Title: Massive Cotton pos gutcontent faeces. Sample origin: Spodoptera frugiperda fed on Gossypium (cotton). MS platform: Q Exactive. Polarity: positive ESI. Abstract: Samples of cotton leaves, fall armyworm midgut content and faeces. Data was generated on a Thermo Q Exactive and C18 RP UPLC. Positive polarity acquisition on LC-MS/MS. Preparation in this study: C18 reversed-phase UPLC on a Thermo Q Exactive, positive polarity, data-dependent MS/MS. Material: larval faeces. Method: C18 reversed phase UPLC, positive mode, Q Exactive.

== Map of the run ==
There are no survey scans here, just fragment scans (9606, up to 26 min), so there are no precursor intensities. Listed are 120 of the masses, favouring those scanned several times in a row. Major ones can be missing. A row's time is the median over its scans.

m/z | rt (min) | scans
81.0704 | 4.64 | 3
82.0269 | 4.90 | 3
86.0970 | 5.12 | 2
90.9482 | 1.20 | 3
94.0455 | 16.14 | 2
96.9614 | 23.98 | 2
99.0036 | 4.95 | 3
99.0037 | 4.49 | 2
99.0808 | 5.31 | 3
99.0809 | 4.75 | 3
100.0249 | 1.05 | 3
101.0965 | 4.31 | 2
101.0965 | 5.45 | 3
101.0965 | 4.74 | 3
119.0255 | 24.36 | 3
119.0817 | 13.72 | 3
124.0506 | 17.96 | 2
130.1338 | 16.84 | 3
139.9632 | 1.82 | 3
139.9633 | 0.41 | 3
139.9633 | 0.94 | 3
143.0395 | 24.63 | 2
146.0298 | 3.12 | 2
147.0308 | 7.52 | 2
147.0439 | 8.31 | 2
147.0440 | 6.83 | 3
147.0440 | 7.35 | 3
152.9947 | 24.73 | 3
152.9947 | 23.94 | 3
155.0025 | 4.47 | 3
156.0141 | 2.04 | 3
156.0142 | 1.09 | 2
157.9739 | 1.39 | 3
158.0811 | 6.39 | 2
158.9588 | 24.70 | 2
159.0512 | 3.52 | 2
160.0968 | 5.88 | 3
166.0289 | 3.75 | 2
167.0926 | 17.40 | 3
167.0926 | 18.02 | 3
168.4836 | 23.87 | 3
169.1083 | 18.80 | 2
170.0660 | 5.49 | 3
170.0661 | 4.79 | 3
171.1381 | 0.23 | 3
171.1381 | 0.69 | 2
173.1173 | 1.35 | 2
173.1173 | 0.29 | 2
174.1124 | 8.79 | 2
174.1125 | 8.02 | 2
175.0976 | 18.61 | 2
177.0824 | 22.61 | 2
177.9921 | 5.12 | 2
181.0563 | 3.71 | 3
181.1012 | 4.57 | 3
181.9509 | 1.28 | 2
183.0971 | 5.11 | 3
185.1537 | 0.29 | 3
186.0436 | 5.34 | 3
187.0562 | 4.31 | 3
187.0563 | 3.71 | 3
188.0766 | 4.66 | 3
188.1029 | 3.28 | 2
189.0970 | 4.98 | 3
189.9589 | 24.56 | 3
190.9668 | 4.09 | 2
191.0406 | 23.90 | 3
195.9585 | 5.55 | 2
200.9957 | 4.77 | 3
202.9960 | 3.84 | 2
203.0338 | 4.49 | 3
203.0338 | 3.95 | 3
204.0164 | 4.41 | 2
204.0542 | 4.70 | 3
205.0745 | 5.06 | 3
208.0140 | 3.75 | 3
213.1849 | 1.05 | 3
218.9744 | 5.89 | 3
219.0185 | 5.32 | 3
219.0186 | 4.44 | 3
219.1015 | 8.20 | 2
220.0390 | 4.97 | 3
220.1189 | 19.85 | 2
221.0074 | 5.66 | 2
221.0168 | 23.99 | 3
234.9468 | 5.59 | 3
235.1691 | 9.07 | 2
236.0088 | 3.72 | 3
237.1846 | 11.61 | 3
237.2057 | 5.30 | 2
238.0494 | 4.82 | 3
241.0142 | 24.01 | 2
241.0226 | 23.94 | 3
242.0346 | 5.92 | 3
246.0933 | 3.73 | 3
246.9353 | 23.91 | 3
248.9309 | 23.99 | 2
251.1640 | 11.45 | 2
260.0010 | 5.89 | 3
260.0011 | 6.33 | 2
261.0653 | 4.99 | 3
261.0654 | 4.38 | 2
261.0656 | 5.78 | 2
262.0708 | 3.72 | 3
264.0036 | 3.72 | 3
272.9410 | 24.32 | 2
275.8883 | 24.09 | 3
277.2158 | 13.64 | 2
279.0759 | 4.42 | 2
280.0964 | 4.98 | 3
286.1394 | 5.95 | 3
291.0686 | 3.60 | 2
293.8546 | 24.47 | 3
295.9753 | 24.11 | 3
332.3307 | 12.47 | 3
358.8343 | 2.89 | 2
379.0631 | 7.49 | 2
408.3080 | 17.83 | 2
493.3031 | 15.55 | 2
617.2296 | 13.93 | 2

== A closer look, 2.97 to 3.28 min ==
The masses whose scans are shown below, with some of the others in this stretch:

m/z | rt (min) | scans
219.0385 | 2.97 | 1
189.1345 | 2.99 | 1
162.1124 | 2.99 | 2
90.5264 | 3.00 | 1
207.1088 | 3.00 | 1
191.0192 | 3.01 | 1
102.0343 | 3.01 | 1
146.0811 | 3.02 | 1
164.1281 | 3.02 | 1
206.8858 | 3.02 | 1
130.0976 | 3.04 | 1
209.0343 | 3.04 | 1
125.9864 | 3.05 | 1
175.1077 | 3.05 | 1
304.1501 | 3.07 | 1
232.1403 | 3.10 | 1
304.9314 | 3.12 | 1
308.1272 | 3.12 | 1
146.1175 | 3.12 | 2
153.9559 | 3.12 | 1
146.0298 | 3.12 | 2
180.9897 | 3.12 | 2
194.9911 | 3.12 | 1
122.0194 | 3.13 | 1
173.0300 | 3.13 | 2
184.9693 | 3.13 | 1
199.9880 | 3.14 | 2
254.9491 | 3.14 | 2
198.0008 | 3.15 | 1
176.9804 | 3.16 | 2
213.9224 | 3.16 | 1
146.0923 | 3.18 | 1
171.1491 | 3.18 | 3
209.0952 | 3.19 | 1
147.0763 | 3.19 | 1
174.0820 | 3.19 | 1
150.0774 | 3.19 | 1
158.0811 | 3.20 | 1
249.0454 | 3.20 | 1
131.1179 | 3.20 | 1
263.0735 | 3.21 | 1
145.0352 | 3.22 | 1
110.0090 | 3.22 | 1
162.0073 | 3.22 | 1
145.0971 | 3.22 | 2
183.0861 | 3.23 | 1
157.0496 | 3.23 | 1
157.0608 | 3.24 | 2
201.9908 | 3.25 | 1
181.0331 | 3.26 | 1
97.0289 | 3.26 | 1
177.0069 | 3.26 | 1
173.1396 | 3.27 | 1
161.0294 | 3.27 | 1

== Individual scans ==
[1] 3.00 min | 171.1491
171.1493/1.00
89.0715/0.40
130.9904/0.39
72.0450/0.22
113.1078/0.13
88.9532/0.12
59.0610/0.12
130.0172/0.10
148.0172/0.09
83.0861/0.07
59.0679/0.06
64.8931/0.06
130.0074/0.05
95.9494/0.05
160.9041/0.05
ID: C9H19N2O+; most likely C9H18N2O as [M+H]+. No structure assigned.

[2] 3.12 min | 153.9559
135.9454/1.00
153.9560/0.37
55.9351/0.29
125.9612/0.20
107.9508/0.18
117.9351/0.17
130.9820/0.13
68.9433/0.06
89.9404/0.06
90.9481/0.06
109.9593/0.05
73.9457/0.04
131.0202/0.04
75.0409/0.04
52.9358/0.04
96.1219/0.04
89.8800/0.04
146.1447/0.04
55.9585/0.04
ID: Reads as inorganic or metal-containing ion. Confidence 0.80.

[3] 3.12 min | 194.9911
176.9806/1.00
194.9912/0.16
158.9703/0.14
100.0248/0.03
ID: Reads as inorganic or metal-containing ion. Confidence 0.80.

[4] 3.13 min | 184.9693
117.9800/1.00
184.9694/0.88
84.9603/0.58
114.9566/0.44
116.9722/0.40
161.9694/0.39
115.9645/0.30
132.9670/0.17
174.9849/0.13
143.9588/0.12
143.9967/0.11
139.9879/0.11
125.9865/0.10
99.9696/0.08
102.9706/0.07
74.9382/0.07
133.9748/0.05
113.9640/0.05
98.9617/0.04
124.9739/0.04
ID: Reads as inorganic or metal-containing ion. Confidence 0.80.

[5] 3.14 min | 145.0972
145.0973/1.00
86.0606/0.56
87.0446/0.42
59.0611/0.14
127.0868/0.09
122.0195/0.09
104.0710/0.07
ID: C6H13N2O2+; most likely C6H12N2O2 as [M+H]+. No structure assigned. Confidence 0.98.
Annotated peaks: m/z 59.0611 C2H7N2+ (loss of C4H6O2); m/z 86.0606 C4H8NO+ (loss of C2H5NO); m/z 87.0446 C4H7O2+ (loss of C2H6N2); m/z 104.0710 C4H10NO2+ (loss of C2H3N); m/z 127.0868 C6H11N2O+ (loss of H2O); m/z 145.0973 precursor
Structure candidates for C6H12N2O2 [M+H]+, most likely first: CC(N)=NCCCC(=O)O (in silico) (0.12); something else (0.88)

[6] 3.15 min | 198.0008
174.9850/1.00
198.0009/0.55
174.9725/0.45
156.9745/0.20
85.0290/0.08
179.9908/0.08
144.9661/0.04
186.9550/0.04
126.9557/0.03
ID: Reads as inorganic or metal-containing ion. Confidence 0.80.

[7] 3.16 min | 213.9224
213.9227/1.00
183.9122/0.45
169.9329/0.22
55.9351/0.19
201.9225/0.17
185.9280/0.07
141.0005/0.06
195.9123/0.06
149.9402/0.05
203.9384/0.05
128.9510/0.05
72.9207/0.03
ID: Reads as inorganic or metal-containing ion. Confidence 0.80.

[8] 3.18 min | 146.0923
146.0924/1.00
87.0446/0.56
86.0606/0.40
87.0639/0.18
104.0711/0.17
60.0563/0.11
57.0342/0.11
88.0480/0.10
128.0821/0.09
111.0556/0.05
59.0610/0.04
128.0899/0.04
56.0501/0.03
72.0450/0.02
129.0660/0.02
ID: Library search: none. No formula scored well. Losses from the precursor: H2O to 128.0821. Fragments with one fitting formula: 128.0821 C5H10N3O+, 104.0711 C4H10NO2+, 87.0446 C4H7O2+, 86.0606 C4H8NO+, 59.0610 C2H7N2+, 57.0342 C3H5O+, 56.0501 C3H6N+.

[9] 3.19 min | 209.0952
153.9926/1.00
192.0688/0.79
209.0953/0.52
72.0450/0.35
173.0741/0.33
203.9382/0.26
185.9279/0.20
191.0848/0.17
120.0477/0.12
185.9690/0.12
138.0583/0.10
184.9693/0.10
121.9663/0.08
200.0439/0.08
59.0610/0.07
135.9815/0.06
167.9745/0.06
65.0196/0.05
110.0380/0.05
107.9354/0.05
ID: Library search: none. No formula scored well. Losses from the precursor: NH3 to 192.0688, H2O to 191.0848, 2 H2O to 173.0741. Fragments with one fitting formula: 72.0450 C3H6NO+, 59.0610 C2H7N2+.

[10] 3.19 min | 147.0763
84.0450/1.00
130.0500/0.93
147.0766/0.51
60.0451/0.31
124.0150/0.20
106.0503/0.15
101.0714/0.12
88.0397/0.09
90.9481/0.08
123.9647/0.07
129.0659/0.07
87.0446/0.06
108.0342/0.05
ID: [M+H]+ of C5H10N2O3, probably Glutamine, NC(=O)CCC(N)C(=O)O. Confidence 0.77.
Annotated peaks: m/z 60.0451 C2H6NO+ (loss of C3H5NO2); m/z 84.0450 C4H6NO+ (loss of CH5NO2); m/z 87.0446 C4H7O2+ (loss of CH4N2O); m/z 88.0397 C3H6NO2+ (loss of C2H5NO); m/z 101.0714 C4H9N2O+ (loss of CH2O2); m/z 106.0503 C3H8NO3+ (loss of C2H3N); m/z 129.0659 C5H9N2O2+ (loss of H2O); m/z 130.0500 C5H8NO3+ (loss of NH3); m/z 147.0766 precursor
Structure candidates for C5H10N2O3 [M+H]+, most likely first: Glutamine, NC(=O)CCC(N)C(=O)O (0.77); something else (0.23)

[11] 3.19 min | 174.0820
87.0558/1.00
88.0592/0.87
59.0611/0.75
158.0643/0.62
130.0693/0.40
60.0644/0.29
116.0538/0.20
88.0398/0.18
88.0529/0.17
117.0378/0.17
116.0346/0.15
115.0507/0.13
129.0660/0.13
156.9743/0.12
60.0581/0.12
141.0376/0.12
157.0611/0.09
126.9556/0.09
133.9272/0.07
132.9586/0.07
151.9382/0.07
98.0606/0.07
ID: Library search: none. No formula scored well. Fragments with one fitting formula: 98.0606 C5H8NO+, 59.0611 C2H7N2+.

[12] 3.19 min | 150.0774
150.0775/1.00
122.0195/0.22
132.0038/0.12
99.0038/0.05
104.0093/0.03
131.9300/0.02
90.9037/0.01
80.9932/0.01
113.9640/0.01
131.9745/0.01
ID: Ion formula probably C6H8N5+.

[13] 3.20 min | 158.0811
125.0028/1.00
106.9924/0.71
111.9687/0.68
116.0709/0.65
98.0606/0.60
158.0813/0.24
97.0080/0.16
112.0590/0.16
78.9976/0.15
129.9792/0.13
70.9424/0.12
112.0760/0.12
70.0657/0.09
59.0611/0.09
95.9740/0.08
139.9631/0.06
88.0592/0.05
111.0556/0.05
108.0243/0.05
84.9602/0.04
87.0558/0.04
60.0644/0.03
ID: Composition C7H12NO3+; not identified further. A better scan would help confirm this. Some main peaks are unassigned, so the spectrum may be mixed.

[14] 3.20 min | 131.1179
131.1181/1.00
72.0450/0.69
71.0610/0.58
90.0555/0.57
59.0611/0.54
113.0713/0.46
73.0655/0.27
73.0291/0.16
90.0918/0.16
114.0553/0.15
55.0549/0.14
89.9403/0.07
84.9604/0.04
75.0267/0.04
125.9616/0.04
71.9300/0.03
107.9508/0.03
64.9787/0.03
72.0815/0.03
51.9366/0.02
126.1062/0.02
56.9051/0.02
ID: C6H15N2O+; most likely C6H14N2O as [M+H]+. No structure assigned. Confidence 0.92.
Annotated peaks: m/z 55.0549 C4H7+ (loss of C2H8N2O); m/z 59.0611 C2H7N2+ (loss of C4H8O); m/z 71.0610 C3H7N2+ (loss of C3H8O); m/z 72.0450 C3H6NO+ (loss of C3H9N); m/z 73.0655 C4H9O+ (loss of C2H6N2); m/z 90.0918 C4H12NO+ (loss of C2H3N); m/z 131.1181 precursor
Structure candidates for C6H14N2O [M+H]+, most likely first: N-acetylputrescine, CC(=O)NCCCCN (0.04); N'-ethyl-N-hydroxybutanimidamide, CCCC(=NCC)NO (0.04); N-hydroxy-N'-methylpentanimidamide, CCCCC(=NC)NO (0.04); something else (0.88)

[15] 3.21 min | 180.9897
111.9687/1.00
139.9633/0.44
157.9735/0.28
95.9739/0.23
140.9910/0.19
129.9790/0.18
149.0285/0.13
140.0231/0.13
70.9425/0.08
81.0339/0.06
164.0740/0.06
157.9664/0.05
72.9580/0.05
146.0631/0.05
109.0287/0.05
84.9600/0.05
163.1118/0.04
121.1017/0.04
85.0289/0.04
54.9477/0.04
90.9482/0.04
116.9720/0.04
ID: Reads as inorganic or metal-containing ion. Confidence 0.80.

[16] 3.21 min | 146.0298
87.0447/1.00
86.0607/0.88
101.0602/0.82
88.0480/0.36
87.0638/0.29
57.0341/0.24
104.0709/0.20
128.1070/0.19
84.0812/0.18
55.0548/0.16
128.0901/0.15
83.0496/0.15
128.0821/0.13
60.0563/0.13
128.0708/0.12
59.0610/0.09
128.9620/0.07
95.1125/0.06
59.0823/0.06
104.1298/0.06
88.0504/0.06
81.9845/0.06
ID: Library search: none. No formula scored well.

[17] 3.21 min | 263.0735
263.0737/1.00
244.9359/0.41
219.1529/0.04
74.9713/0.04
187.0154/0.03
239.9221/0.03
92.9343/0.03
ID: Ion formula probably C8H16NaO8+. This ion alone may not settle the call.

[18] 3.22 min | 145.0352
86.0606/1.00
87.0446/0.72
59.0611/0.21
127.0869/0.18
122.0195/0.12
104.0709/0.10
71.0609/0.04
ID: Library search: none. No formula scored well.

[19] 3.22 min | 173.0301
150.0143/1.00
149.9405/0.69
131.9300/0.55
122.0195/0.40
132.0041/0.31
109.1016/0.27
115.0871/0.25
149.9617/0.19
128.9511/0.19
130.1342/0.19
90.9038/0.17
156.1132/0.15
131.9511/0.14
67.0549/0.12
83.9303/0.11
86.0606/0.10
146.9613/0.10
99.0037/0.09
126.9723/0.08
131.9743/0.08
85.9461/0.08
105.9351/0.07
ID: Reads as inorganic or metal-containing ion. Confidence 0.80.

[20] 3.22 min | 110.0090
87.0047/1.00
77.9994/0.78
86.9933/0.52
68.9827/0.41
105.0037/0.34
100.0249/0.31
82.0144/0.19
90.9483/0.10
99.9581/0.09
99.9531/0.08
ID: Reads as magnesium adduct ion (MgC3H4NO2+). Confidence 0.96.

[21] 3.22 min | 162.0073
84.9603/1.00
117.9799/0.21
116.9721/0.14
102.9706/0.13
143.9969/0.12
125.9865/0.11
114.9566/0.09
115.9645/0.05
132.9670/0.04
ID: Reads as inorganic or metal-containing ion. Confidence 0.80.

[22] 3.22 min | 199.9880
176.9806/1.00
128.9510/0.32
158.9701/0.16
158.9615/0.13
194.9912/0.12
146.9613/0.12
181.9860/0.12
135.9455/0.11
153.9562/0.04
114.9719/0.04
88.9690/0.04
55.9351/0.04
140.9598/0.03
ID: Reads as inorganic or metal-containing ion. Confidence 0.80.

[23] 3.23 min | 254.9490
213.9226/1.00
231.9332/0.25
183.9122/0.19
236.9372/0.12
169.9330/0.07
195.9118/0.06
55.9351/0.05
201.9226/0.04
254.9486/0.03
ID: Reads as inorganic or metal-containing ion. Confidence 0.80.

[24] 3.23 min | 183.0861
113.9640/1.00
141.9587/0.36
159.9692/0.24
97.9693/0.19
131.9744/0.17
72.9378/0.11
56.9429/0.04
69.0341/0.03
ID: Composition C6H15O6+; not identified further. Some main peaks are unassigned, so the spectrum may be mixed.

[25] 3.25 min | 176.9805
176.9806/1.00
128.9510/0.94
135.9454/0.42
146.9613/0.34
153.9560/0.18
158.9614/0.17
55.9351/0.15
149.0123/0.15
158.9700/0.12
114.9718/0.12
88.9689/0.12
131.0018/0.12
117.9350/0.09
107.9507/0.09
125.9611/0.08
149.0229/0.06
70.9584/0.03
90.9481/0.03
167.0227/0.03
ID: Reads as inorganic or metal-containing ion. Confidence 0.80.

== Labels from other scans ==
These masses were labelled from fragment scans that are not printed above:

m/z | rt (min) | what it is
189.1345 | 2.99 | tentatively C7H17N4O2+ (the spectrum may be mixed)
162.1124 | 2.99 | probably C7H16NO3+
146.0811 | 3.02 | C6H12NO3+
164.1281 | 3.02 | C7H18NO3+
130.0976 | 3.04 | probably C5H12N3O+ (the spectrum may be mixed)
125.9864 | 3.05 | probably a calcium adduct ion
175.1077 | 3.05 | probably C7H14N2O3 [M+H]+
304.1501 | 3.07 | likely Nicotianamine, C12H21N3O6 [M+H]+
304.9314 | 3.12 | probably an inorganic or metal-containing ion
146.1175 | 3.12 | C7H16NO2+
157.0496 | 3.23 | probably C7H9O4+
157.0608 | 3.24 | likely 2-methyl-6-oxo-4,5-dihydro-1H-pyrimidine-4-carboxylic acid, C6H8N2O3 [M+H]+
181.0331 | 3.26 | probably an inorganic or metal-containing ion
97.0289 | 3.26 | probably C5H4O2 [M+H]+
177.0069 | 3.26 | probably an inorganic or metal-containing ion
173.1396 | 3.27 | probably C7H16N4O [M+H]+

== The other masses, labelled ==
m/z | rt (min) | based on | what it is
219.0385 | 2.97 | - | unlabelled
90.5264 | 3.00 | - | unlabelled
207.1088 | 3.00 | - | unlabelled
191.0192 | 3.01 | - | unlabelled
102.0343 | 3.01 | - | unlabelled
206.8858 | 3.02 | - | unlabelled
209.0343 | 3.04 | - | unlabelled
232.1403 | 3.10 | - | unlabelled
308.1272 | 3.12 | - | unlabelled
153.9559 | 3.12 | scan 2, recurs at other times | probably an inorganic or metal-containing ion (perhaps background, or a peak's tail)
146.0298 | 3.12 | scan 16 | unlabelled
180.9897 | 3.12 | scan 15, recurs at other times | probably an inorganic or metal-containing ion (perhaps background, or a peak's tail)
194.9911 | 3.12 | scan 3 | probably an inorganic or metal-containing ion
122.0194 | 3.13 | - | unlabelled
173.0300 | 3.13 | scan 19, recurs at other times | probably an inorganic or metal-containing ion (perhaps background, or a peak's tail)
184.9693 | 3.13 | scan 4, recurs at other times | probably an inorganic or metal-containing ion (perhaps background, or a peak's tail)
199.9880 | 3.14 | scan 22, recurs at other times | probably an inorganic or metal-containing ion (perhaps background, or a peak's tail)
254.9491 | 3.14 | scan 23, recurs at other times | probably an inorganic or metal-containing ion (perhaps background, or a peak's tail)
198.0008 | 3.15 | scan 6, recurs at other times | probably an inorganic or metal-containing ion (perhaps background, or a peak's tail)
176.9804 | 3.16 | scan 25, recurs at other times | probably an inorganic or metal-containing ion (perhaps background, or a peak's tail)
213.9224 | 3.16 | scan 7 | probably an inorganic or metal-containing ion
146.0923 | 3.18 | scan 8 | unlabelled
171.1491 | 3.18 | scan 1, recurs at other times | probably C9H18N2O [M+H]+ (perhaps background, or a peak's tail)
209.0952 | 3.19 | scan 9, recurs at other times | unlabelled (perhaps background, or a peak's tail)
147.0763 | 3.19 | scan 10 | likely Glutamine, C5H10N2O3 [M+H]+
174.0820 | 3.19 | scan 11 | unlabelled
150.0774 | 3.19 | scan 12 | tentatively C6H8N5+
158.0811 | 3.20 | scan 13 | probably C7H12NO3+ (the spectrum may be mixed)
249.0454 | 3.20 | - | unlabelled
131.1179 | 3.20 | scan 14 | probably C6H14N2O [M+H]+
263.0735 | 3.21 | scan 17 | tentatively C8H16NaO8+
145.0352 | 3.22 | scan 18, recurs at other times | unlabelled (perhaps background, or a peak's tail)
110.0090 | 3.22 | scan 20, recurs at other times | probably a magnesium adduct ion (perhaps background, or a peak's tail)
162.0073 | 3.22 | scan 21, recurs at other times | probably an inorganic or metal-containing ion (perhaps background, or a peak's tail)
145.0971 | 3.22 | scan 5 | probably C6H12N2O2 [M+H]+
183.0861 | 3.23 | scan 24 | probably C6H15O6+ (the spectrum may be mixed)
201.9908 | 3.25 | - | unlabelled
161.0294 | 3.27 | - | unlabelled